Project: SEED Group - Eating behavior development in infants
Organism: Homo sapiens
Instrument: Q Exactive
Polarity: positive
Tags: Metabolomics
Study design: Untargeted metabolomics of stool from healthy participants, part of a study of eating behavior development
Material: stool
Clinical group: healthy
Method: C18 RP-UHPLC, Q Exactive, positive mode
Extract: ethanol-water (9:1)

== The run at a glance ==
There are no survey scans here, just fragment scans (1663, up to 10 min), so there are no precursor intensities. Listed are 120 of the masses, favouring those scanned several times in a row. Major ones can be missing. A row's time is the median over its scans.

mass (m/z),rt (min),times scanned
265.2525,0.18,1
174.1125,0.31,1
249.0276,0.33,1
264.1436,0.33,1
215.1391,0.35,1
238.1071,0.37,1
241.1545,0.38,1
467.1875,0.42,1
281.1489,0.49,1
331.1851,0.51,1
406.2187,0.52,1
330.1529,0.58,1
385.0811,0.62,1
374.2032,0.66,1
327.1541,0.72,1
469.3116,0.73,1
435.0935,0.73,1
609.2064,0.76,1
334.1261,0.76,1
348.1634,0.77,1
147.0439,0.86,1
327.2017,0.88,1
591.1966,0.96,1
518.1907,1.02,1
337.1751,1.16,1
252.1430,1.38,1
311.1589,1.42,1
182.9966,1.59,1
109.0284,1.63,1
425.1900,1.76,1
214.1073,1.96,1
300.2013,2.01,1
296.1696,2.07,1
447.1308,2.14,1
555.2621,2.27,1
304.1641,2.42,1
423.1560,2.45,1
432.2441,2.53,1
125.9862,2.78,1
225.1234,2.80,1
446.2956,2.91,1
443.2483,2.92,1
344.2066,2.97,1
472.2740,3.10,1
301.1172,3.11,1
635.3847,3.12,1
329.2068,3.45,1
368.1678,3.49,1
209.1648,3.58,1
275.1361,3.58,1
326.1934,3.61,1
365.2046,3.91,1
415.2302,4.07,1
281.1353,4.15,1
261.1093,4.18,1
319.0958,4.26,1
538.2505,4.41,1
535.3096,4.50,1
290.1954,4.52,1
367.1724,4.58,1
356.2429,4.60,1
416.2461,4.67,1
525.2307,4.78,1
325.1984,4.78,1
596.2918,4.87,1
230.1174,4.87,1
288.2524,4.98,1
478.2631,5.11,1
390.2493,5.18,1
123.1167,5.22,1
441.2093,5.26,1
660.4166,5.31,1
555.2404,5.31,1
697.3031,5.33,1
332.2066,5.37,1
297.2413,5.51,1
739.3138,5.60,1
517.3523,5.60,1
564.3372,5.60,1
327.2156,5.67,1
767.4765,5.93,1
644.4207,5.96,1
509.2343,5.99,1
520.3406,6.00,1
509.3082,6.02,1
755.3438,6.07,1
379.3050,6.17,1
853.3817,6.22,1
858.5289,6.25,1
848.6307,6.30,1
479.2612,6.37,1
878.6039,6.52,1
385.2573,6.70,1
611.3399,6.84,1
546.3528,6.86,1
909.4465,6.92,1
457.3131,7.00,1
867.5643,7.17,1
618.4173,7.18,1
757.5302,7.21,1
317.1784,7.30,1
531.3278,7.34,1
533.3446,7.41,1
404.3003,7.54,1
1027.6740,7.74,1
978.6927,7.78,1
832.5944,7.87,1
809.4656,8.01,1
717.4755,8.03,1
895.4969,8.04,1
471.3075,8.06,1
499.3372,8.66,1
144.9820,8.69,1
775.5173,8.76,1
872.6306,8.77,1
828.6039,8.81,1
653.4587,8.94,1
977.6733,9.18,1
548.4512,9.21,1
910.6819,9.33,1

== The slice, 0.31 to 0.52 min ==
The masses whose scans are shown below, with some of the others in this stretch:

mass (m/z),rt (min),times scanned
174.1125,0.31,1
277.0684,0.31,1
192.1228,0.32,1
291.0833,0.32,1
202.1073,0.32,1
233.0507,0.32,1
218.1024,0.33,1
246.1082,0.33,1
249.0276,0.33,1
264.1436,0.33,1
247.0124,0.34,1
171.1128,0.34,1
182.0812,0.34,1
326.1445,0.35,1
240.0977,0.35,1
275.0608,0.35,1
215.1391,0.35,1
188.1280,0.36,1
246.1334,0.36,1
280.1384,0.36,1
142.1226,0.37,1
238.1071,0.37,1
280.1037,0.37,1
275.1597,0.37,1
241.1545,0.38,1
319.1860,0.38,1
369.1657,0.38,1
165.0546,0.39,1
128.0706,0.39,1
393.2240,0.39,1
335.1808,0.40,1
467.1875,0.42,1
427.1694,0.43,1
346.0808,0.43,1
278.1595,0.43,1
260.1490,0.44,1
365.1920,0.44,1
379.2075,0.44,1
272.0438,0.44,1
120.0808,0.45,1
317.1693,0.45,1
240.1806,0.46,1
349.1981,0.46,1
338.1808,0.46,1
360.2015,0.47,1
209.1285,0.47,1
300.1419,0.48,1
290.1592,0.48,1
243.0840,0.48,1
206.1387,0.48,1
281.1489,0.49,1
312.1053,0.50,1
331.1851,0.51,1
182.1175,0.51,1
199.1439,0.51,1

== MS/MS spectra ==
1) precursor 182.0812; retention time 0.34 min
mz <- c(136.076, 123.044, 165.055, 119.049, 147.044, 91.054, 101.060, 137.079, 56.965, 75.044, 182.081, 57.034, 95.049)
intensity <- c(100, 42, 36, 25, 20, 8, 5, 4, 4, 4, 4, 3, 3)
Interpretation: Level 2: Tyrosine | C9H11NO3 | [M+H]+ | NC(Cc1ccc(O)cc1)C(=O)O. Class: Carboxylic acids and derivatives.
Assigned peaks:
m/z 182.081 C9H12NO3+ (precursor)
m/z 165.055 C9H9O3+ (loss of NH3)
m/z 147.044 C9H7O2+ (loss of H2O + NH3)
m/z 136.076 C8H10NO+ (loss of CH2O2)
m/z 123.044 C7H7O2+ (loss of C2H5NO)
m/z 119.049 C8H7O+ (loss of CH5NO2)
m/z 95.049 C6H7O+ (loss of C3H5NO2)
m/z 91.054 C7H7+ (loss of C2H5NO3)

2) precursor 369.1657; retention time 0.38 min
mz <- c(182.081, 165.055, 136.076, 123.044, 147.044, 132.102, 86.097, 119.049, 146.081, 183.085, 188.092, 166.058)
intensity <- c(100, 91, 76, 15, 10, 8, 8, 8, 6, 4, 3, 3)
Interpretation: Tentative composition C17H25N2O7+. Confidence 0.67. Class: Carboxylic acids and derivatives.
Assigned peaks:
m/z 182.081 C9H12NO3+
m/z 165.055 C9H9O3+
m/z 147.044 C9H7O2+
m/z 146.081 C6H12NO3+
m/z 136.076 C8H10NO+
m/z 132.102 C6H14NO2+
m/z 123.044 C7H7O2+
m/z 119.049 C8H7O+
m/z 86.097 C5H12N+

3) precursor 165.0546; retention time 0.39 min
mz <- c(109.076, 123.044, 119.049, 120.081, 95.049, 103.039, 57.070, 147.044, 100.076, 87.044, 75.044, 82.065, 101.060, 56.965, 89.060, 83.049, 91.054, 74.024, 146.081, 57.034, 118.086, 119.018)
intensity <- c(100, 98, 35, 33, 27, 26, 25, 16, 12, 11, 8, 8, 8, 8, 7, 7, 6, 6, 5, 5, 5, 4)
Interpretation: Comes out with scan 1, and the two masses fit one molecule, C9H11NO3, as [M+H]+ there and [M+H-NH3]+ here. From this scan alone: Neutral losses: H2O to 147.044, C2H2O to 123.044, CH2O2 to 119.049. Low-mass fragments fit 123.044 C7H7O2+, 101.060 C5H9O2+, 100.076 C5H10NO+, 95.049 C6H7O+, 91.054 C7H7+, 89.060 C4H9O2+, 87.044 C4H7O2+, 83.049 C5H7O+, 57.070 C4H9+.

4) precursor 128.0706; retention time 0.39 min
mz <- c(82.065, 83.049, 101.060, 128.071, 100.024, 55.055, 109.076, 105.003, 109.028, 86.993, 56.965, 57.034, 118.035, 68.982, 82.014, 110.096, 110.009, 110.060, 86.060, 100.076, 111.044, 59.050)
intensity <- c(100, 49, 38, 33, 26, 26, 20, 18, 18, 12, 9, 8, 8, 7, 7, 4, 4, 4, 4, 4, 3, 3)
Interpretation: Ion formula C6H10NO2+; adduct and structure open. May be an in-source fragment. Confidence 0.96.
Assigned peaks:
m/z 128.071 C6H10NO2+ (precursor)
m/z 110.060 C6H8NO+ (loss of H2O)
m/z 101.060 C5H9O2+ (loss of HCN)
m/z 83.049 C5H7O+ (loss of CH3NO)
m/z 82.065 C5H8N+ (loss of CH2O2)
m/z 57.034 C3H5O+ (loss of C3H5NO)
m/z 55.055 C4H7+ (loss of C2H3NO2)

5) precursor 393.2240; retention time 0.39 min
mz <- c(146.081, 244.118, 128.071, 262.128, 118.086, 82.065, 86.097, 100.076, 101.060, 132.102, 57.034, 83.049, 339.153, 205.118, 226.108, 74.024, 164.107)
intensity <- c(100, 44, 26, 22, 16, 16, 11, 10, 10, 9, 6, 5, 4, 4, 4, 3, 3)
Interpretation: Low-mass fragments fit 146.081 C6H12NO3+, 132.102 C6H14NO2+, 128.071 C6H10NO2+, 118.086 C5H12NO2+, 101.060 C5H9O2+, 100.076 C5H10NO+, 86.097 C5H12N+, 83.049 C5H7O+, 82.065 C5H8N+, 57.034 C3H5O+.

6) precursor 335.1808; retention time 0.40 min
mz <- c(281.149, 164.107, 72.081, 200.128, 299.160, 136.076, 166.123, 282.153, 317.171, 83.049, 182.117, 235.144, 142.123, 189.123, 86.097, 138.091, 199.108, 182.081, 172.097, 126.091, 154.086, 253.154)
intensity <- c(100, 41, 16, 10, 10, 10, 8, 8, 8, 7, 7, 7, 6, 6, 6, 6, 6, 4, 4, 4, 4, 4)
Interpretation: Likely formula C14H26N2O7 ([M+H]+, ion C14H27N2O7+). Confidence 0.77.
Assigned peaks:
m/z 317.171 C14H25N2O6+ (loss of H2O)
m/z 299.160 C14H23N2O5+ (loss of 2 H2O)
m/z 281.149 C14H21N2O4+ (loss of 3 H2O)
m/z 235.144 C13H19N2O2+
m/z 200.128 C10H18NO3+
m/z 199.108 C9H15N2O3+
m/z 189.123 C8H17N2O3+
m/z 182.117 C10H16NO2+
m/z 182.081 C9H12NO3+
m/z 172.097 C8H14NO3+
m/z 166.123 C10H16NO+
m/z 164.107 C10H14NO+
m/z 142.123 C8H16NO+
m/z 138.091 C8H12NO+
m/z 136.076 C8H10NO+
m/z 86.097 C5H12N+
m/z 83.049 C5H7O+
m/z 72.081 C4H10N+
Ranked candidates for C14H26N2O7 [M+H]+:
Dihydrospectinomycin, CNC1C(O)C(NC)C2OC3(O)C(O)CC(C)OC3OC2C1O 21%
COC(=O)CCCCCCC(=O)NN=CC(O)C(O)C(O)CO 4%
COC(=O)CCCCNC(=O)C(O)C(C1CN1)C(O)C(O)CO 3%
something else 72%

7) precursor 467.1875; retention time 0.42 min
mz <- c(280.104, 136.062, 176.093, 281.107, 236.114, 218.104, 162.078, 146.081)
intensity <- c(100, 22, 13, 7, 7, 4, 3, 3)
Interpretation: No confident match or formula.

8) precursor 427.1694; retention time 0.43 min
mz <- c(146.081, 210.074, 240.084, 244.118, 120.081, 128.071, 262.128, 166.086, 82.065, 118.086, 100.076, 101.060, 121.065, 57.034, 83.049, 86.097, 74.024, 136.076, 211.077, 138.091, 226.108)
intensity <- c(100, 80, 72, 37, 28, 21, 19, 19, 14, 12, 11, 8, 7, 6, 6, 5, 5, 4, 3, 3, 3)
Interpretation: Low-mass fragments fit 146.081 C6H12NO3+, 128.071 C6H10NO2+, 121.065 C8H9O+, 120.081 C8H10N+, 118.086 C5H12NO2+, 101.060 C5H9O2+, 100.076 C5H10NO+, 86.097 C5H12N+, 83.049 C5H7O+, 82.065 C5H8N+, 57.034 C3H5O+. Candidate ion formulas, none certain: C19H27N2O9+ 0.17.

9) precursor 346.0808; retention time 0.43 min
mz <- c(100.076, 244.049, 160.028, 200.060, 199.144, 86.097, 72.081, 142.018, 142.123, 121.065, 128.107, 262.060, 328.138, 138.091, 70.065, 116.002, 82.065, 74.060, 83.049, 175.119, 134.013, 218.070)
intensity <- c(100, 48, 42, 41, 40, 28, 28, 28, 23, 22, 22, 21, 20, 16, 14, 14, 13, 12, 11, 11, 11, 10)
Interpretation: Low-mass fragments fit 142.123 C8H16NO+, 138.091 C8H12NO+, 128.107 C7H14NO+, 121.065 C8H9O+, 100.076 C5H10NO+, 86.097 C5H12N+, 83.049 C5H7O+, 82.065 C5H8N+, 74.060 C3H8NO+, 72.081 C4H10N+, 70.065 C4H8N+. Candidate ion formulas, none certain: C10H22NO8P2+ 0.39.

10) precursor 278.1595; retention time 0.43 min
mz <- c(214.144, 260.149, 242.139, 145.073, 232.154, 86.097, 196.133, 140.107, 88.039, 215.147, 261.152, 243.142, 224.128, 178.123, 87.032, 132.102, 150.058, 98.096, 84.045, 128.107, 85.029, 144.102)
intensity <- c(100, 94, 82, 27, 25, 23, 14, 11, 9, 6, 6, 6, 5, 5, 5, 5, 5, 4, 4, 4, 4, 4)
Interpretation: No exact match. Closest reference: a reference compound, CC(C)CC(NC(C=O)C(O)C(O)C(O)CO)C(=O)O ([M+H]+ 294.1547), shifted by -15.9949 (-O). Formula C12H23NO6, [M+H]+. The scaffold is a hypothesis.
Assigned peaks:
m/z 260.149 C12H22NO5+ (loss of H2O)
m/z 242.139 C12H20NO4+ (loss of 2 H2O)
m/z 232.154 C11H22NO4+ (loss of CH2O2)
m/z 224.128 C12H18NO3+ (loss of 3 H2O)
m/z 214.144 C11H20NO3+ (loss of CH2O2 + H2O)
m/z 196.133 C11H18NO2+
m/z 178.123 C11H16NO+
m/z 140.107 C8H14NO+
m/z 132.102 C6H14NO2+
m/z 128.107 C7H14NO+
m/z 86.097 C5H12N+
m/z 85.029 C4H5O2+
m/z 84.045 C4H6NO+

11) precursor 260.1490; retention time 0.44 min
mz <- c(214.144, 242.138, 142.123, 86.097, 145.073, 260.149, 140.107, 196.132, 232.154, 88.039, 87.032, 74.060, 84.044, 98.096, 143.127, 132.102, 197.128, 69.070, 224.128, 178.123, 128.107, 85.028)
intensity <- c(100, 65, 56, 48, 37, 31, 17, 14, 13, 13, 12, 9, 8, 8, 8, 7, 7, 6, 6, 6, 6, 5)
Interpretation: Appears at about the same time as scan 10, and together they fit one molecule, C12H23NO6, as [M+H]+ there and [M+H-H2O]+ here. The ion is then C12H22NO5+.
Assigned peaks:
m/z 260.149 C12H22NO5+ (precursor)
m/z 242.138 C12H20NO4+ (loss of H2O)
m/z 232.154 C11H22NO4+ (loss of CO)
m/z 224.128 C12H18NO3+ (loss of 2 H2O)
m/z 214.144 C11H20NO3+ (loss of CH2O2)
m/z 196.132 C11H18NO2+ (loss of CH2O2 + H2O)
m/z 178.123 C11H16NO+
m/z 142.123 C8H16NO+
m/z 140.107 C8H14NO+
m/z 132.102 C6H14NO2+
m/z 128.107 C7H14NO+
m/z 98.096 C6H12N+
m/z 88.039 C3H6NO2+
m/z 86.097 C5H12N+
m/z 85.028 C4H5O2+
m/z 84.044 C4H6NO+
m/z 74.060 C3H8NO+
m/z 69.070 C5H9+

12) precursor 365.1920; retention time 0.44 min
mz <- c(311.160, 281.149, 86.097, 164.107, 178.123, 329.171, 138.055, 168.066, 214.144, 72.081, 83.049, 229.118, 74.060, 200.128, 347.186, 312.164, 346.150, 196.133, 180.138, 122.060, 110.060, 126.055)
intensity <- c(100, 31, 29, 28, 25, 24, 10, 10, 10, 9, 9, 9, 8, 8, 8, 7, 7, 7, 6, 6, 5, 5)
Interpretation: Tentative composition C15H29N2O8+. Confidence 0.63.
Assigned peaks:
m/z 329.171 C15H25N2O6+ (loss of 2 H2O)
m/z 311.160 C15H23N2O5+ (loss of 3 H2O)
m/z 281.149 C14H21N2O4+
m/z 229.118 C10H17N2O4+
m/z 214.144 C11H20NO3+
m/z 200.128 C10H18NO3+
m/z 196.133 C11H18NO2+
m/z 180.138 C11H18NO+
m/z 178.123 C11H16NO+
m/z 168.066 C8H10NO3+
m/z 164.107 C10H14NO+
m/z 138.055 C7H8NO2+
m/z 126.055 C6H8NO2+
m/z 122.060 C7H8NO+
m/z 110.060 C6H8NO+
m/z 86.097 C5H12N+
m/z 83.049 C5H7O+
m/z 74.060 C3H8NO+
m/z 72.081 C4H10N+

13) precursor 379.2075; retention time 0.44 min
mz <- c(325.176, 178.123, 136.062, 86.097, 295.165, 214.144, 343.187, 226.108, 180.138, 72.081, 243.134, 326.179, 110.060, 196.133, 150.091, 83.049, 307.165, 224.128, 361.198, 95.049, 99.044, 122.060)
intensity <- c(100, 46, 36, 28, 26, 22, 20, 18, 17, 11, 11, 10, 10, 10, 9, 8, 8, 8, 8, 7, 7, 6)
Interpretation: Likely formula C16H30N2O8 ([M+H]+, ion C16H31N2O8+). This scan alone may not settle the call. Confidence 0.88.
Assigned peaks:
m/z 361.198 C16H29N2O7+ (loss of H2O)
m/z 343.187 C16H27N2O6+ (loss of 2 H2O)
m/z 325.176 C16H25N2O5+ (loss of 3 H2O)
m/z 307.165 C16H23N2O4+
m/z 295.165 C15H23N2O4+
m/z 243.134 C11H19N2O4+
m/z 214.144 C11H20NO3+
m/z 196.133 C11H18NO2+
m/z 180.138 C11H18NO+
m/z 178.123 C11H16NO+
m/z 150.091 C9H12NO+
m/z 122.060 C7H8NO+
m/z 110.060 C6H8NO+
m/z 99.044 C5H7O2+
m/z 95.049 C6H7O+
m/z 86.097 C5H12N+
m/z 83.049 C5H7O+
m/z 72.081 C4H10N+

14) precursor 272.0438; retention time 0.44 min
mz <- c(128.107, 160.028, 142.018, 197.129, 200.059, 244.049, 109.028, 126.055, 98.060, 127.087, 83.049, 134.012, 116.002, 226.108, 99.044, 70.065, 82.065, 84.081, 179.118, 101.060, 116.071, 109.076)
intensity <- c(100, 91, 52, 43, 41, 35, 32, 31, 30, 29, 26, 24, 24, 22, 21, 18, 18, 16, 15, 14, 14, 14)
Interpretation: Neutral losses: CO to 244.049. Low-mass fragments fit 126.055 C6H8NO2+, 116.071 C5H10NO2+, 109.076 C6H9N2+, 109.028 C6H5O2+, 101.060 C5H9O2+, 99.044 C5H7O2+, 98.060 C5H8NO+, 84.081 C5H10N+, 83.049 C5H7O+, 82.065 C5H8N+, 70.065 C4H8N+. Candidate ion formulas, none certain: C7H16NO6P2+ 0.08.

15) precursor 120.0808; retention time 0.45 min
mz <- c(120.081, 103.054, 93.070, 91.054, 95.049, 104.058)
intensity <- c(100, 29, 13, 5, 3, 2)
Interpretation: Ion formula C8H10N+; adduct and structure open. Confidence 1.00.
Assigned peaks:
m/z 120.081 C8H10N+ (precursor)
m/z 103.054 C8H7+ (loss of NH3)
m/z 93.070 C7H9+ (loss of HCN)
m/z 91.054 C7H7+ (loss of CH3N)

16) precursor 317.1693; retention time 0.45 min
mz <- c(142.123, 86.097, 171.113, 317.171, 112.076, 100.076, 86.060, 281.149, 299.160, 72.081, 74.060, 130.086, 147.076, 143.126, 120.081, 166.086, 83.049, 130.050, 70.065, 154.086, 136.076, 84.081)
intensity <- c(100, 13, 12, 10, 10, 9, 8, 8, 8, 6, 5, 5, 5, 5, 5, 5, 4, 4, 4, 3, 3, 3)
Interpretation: Elutes with scan 6, and together they fit one molecule, C14H26N2O7, as [M+H]+ there and [M+H-H2O]+ here. So this ion is probably C14H25N2O6+.
Assigned peaks:
m/z 317.171 C14H25N2O6+ (precursor)
m/z 299.160 C14H23N2O5+ (loss of H2O)
m/z 281.149 C14H21N2O4+ (loss of 2 H2O)
m/z 171.113 C8H15N2O2+
m/z 166.086 C9H12NO2+
m/z 147.076 C5H11N2O3+
m/z 142.123 C8H16NO+
m/z 130.086 C6H12NO2+
m/z 120.081 C8H10N+
m/z 112.076 C6H10NO+
m/z 100.076 C5H10NO+
m/z 86.097 C5H12N+
m/z 86.060 C4H8NO+
m/z 74.060 C3H8NO+
m/z 72.081 C4H10N+
Ranked candidates for C14H24N2O6 [M+H]+:
CCCC(=O)NC(C(=O)NC(CCC(=O)O)C(=O)O)C(C)C 6%
CCC(=O)NC(C(=O)NC(CCC(=O)O)C(=O)O)C(C)CC (in silico) 5%
CCC(=O)NC(CC(C)C)C(=O)NC(CCC(=O)O)C(=O)O (in silico) 3%
something else 86%

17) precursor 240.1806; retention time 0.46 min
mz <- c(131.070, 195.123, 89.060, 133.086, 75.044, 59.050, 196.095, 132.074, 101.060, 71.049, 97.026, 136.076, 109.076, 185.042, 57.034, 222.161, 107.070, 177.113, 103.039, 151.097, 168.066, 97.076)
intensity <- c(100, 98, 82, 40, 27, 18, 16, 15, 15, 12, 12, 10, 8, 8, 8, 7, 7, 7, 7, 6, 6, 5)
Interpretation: Likely formula C10H22O5 ([M+NH4]+, ion C10H26NO5+). Confidence 0.88. Class: Organooxygen compounds. This scan alone may not settle the call.
Assigned peaks:
m/z 195.123 C8H19O5+ (loss of C2H7N)
m/z 177.113 C8H17O4+
m/z 151.097 C6H15O4+ (loss of C4H11NO)
m/z 131.070 C6H11O3+
m/z 107.070 C4H11O3+
m/z 103.039 C4H7O3+
m/z 101.060 C5H9O2+
m/z 89.060 C4H9O2+
m/z 75.044 C3H7O2+
m/z 71.049 C4H7O+
m/z 59.050 C3H7O+
m/z 57.034 C3H5O+
Ranked candidates for C10H22O5 [M+NH4]+:
3,6,9,12-Tetraoxatetradecan-1-ol, CCOCCOCCOCCOCCO 39%
something else 61%

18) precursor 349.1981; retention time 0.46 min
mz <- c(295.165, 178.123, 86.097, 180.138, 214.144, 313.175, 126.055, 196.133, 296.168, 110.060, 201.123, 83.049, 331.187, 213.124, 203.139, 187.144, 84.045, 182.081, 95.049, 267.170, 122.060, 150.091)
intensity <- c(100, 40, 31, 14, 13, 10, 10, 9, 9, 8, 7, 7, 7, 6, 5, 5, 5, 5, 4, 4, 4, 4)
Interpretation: Tentative composition C15H29N2O7+. Another ion of the same compound would help confirm this. Confidence 0.57.
Assigned peaks:
m/z 331.187 C15H27N2O6+ (loss of H2O)
m/z 313.175 C15H25N2O5+ (loss of 2 H2O)
m/z 295.165 C15H23N2O4+ (loss of 3 H2O)
m/z 267.170 C14H23N2O3+
m/z 214.144 C11H20NO3+
m/z 213.124 C10H17N2O3+
m/z 203.139 C9H19N2O3+
m/z 201.123 C9H17N2O3+
m/z 196.133 C11H18NO2+
m/z 187.144 C9H19N2O2+
m/z 182.081 C9H12NO3+
m/z 180.138 C11H18NO+
m/z 178.123 C11H16NO+
m/z 126.055 C6H8NO2+
m/z 110.060 C6H8NO+
m/z 95.049 C6H7O+
m/z 86.097 C5H12N+
m/z 84.045 C4H6NO+
m/z 83.049 C5H7O+

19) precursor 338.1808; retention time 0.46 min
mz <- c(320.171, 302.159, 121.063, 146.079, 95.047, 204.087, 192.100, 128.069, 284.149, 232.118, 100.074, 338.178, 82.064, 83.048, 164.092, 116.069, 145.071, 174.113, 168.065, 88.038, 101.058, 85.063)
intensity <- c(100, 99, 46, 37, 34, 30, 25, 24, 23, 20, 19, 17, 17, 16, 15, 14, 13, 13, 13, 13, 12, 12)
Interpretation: Likely formula C14H27NO8 ([M+H]+, ion C14H28NO8+). Confidence 0.91. Class: Carboxylic acids and derivatives. This scan alone may not settle the call.
Assigned peaks:
m/z 338.178 C14H28NO8+ (precursor)
m/z 320.171 C14H26NO7+ (loss of H2O)
m/z 302.159 C14H24NO6+ (loss of 2 H2O)
m/z 284.149 C14H22NO5+ (loss of 3 H2O)
m/z 232.118 C10H18NO5+
m/z 204.087 C8H14NO5+
m/z 174.113 C8H16NO3+
m/z 168.065 C8H10NO3+
m/z 164.092 C6H14NO4+

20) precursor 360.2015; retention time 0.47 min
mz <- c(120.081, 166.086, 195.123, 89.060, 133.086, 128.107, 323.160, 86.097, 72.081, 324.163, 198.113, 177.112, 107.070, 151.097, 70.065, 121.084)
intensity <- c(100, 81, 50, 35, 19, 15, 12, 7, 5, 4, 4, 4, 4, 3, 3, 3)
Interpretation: Tentative composition C17H30NO7+. The call may need more than this one scan. Confidence 0.69.
Assigned peaks:
m/z 198.113 C10H16NO3+
m/z 195.123 C8H19O5+
m/z 166.086 C9H12NO2+
m/z 128.107 C7H14NO+
m/z 120.081 C8H10N+
m/z 89.060 C4H9O2+
m/z 86.097 C5H12N+
m/z 72.081 C4H10N+

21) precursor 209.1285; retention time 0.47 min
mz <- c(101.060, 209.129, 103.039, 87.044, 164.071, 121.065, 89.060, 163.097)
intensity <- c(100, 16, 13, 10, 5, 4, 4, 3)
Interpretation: Tentative composition C11H17N2O2+. Confidence 0.58.
Assigned peaks:
m/z 209.129 C11H17N2O2+ (precursor)
m/z 164.071 C9H10NO2+ (loss of C2H7N)
m/z 121.065 C8H9O+ (loss of C3H8N2O)
m/z 101.060 C5H9O2+
m/z 87.044 C4H7O2+

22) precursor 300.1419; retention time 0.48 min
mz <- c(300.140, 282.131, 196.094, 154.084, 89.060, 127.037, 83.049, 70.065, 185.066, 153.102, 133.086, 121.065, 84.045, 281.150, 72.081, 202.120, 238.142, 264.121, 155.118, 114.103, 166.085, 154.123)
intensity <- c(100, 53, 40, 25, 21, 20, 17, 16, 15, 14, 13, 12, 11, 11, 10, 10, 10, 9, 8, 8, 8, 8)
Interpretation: Comes out with scan 10, and the two masses fit one molecule, C12H23NO6, as [M+H]+ there and [M+Na]+ here. So this ion is probably C12H23NNaO6+.
Assigned peaks:
m/z 300.140 C12H23NNaO6+ (precursor)
m/z 282.131 C12H21NNaO5+ (loss of H2O)
m/z 238.142 C11H21NNaO3+ (loss of CH2O3)
m/z 196.094 C8H15NNaO3+
m/z 166.085 C9H12NO2+
m/z 154.123 C9H16NO+
m/z 154.084 C6H13NNaO2+
m/z 127.037 C4H8NaO3+
m/z 121.065 C8H9O+
m/z 89.060 C4H9O2+
m/z 84.045 C4H6NO+
m/z 83.049 C5H7O+
m/z 72.081 C4H10N+
m/z 70.065 C4H8N+

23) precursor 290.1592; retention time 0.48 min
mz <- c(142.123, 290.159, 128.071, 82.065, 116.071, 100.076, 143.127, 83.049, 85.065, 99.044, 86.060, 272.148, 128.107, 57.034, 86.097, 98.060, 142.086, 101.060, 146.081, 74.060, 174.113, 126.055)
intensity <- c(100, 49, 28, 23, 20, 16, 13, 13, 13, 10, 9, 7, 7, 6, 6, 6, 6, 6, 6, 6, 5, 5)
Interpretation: Tentative composition C13H24NO6+. Confidence 0.88.
Assigned peaks:
m/z 290.159 C13H24NO6+ (precursor)
m/z 272.148 C13H22NO5+ (loss of H2O)
m/z 174.113 C8H16NO3+
m/z 146.081 C6H12NO3+
m/z 142.123 C8H16NO+
m/z 142.086 C7H12NO2+
m/z 128.107 C7H14NO+
m/z 128.071 C6H10NO2+
m/z 126.055 C6H8NO2+
m/z 116.071 C5H10NO2+
m/z 101.060 C5H9O2+
m/z 100.076 C5H10NO+
m/z 99.044 C5H7O2+
m/z 98.060 C5H8NO+
m/z 86.097 C5H12N+
m/z 86.060 C4H8NO+
m/z 85.065 C5H9O+
m/z 83.049 C5H7O+
m/z 82.065 C5H8N+
m/z 74.060 C3H8NO+
m/z 57.034 C3H5O+

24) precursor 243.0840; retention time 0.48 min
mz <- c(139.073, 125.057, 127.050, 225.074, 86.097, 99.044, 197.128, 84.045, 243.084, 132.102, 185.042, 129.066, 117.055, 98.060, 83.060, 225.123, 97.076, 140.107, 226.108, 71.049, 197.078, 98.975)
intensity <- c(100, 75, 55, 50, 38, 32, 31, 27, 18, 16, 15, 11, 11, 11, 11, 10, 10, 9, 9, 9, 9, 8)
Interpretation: Neutral losses: H2O to 225.074. Candidate ion formulas, none certain: C7H11N6O4+ 0.53. The first would be C7H10N6O4 as [M+H]+. If C7H11N6O4+: fragment formulas: 225.074 C7H9N6O3+, 197.078 C6H9N6O2+, 129.066 C5H9N2O2+, 127.050 C5H7N2O2+, 97.076 C5H9N2+, 84.045 C4H6NO+, 83.060 C4H7N2+.

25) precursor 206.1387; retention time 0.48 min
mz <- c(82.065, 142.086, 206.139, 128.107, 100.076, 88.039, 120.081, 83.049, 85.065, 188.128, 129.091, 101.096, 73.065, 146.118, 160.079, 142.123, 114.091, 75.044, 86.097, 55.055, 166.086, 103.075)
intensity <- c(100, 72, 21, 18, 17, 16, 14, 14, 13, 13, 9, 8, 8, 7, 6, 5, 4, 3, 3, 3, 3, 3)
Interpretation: Ion formula C9H20NO4+; adduct and structure open. Confidence 0.97. Class: Carboxylic acids and derivatives.
Assigned peaks:
m/z 206.139 C9H20NO4+ (precursor)
m/z 188.128 C9H18NO3+ (loss of H2O)
m/z 146.118 C7H16NO2+ (loss of C2H4O2)
m/z 142.123 C8H16NO+ (loss of CH2O2 + H2O)
m/z 142.086 C7H12NO2+
m/z 129.091 C7H13O2+ (loss of C2H7NO2)
m/z 128.107 C7H14NO+ (loss of C2H6O3)
m/z 120.081 C8H10N+
m/z 101.096 C6H13O+
m/z 100.076 C5H10NO+
m/z 88.039 C3H6NO2+
m/z 85.065 C5H9O+
m/z 83.049 C5H7O+
m/z 82.065 C5H8N+
m/z 73.065 C4H9O+

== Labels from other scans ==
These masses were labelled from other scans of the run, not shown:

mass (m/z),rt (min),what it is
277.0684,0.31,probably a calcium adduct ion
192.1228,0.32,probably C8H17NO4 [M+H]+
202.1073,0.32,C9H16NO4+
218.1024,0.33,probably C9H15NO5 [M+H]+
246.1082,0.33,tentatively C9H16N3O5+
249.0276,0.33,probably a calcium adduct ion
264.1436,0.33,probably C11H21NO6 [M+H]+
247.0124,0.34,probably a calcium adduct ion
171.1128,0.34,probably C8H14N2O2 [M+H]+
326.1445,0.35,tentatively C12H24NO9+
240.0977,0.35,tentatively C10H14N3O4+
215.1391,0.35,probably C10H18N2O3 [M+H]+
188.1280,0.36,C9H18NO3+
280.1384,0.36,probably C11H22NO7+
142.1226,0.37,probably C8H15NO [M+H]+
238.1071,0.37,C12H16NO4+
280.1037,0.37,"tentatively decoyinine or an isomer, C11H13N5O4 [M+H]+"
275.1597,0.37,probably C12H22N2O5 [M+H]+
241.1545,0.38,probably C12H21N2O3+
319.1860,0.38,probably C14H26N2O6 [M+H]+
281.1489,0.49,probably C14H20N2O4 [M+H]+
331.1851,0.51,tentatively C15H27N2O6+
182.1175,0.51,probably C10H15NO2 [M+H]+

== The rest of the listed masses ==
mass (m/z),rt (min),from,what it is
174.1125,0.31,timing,probably [M+H-H2O]+ of the molecule that gives 192.1228 (C8H17NO4)
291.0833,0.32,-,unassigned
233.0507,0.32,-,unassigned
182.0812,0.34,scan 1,"putatively Tyrosine, C9H11NO3 [M+H]+"
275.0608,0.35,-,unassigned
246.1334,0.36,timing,probably [M+H-H2O]+ of the molecule that gives 264.1436 (C11H21NO6)
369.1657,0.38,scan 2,tentatively C17H25N2O7+
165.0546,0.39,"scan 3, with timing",probably [M+H-NH3]+ of the molecule that gives 182.0812 (putatively Tyrosine)
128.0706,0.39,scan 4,C6H10NO2+
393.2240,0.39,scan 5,unassigned
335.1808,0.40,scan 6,probably C14H26N2O7 [M+H]+
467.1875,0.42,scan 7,unassigned
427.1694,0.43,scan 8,unassigned
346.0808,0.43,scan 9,unassigned
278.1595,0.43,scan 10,probably C12H23NO6 [M+H]+
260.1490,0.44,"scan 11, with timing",probably [M+H-H2O]+ of the molecule that gives 278.1595 (C12H23NO6)
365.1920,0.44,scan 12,tentatively C15H29N2O8+
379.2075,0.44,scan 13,probably C16H30N2O8 [M+H]+
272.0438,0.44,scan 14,unassigned
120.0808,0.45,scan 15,C8H10N+
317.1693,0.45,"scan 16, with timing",probably [M+H-H2O]+ of the molecule that gives 335.1808 (C14H26N2O7)
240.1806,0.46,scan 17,probably C10H22O5 [M+NH4]+
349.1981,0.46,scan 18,tentatively C15H29N2O7+
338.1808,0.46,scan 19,probably C14H27NO8 [M+H]+
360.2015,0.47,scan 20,tentatively C17H30NO7+
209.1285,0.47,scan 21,tentatively C11H17N2O2+
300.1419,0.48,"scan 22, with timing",probably [M+Na]+ of the molecule that gives 278.1595 (C12H23NO6)
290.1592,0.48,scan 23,tentatively C13H24NO6+
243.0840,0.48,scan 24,unassigned
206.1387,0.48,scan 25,C9H20NO4+
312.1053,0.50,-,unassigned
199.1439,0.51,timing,probably [M+NH4]+ of the molecule that gives 182.1175 (C10H15NO2)

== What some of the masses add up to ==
- At 0.32 min, 2 masses probably come from one molecule, C8H17NO4: 192.1228 [M+H]+ and 174.1125 [M+H-H2O]+.
- At 0.33 min, 2 masses probably come from one molecule, C11H21NO6: 264.1436 [M+H]+ and 246.1334 [M+H-H2O]+.
- At 0.34 min, 2 masses probably come from one molecule, putatively Tyrosine (C9H11NO3): 182.0812 [M+H]+ and 165.0546 [M+H-NH3]+.
- At 0.40 min, 2 masses probably come from one molecule, C14H26N2O7: 335.1808 [M+H]+ and 317.1693 [M+H-H2O]+.
- At 0.43 min, 3 masses probably come from one molecule, C12H23NO6: 278.1595 [M+H]+, 300.1419 [M+Na]+ and 260.1490 [M+H-H2O]+.
- At 0.51 min, 2 masses probably come from one molecule, C10H15NO2: 182.1175 [M+H]+ and 199.1439 [M+NH4]+.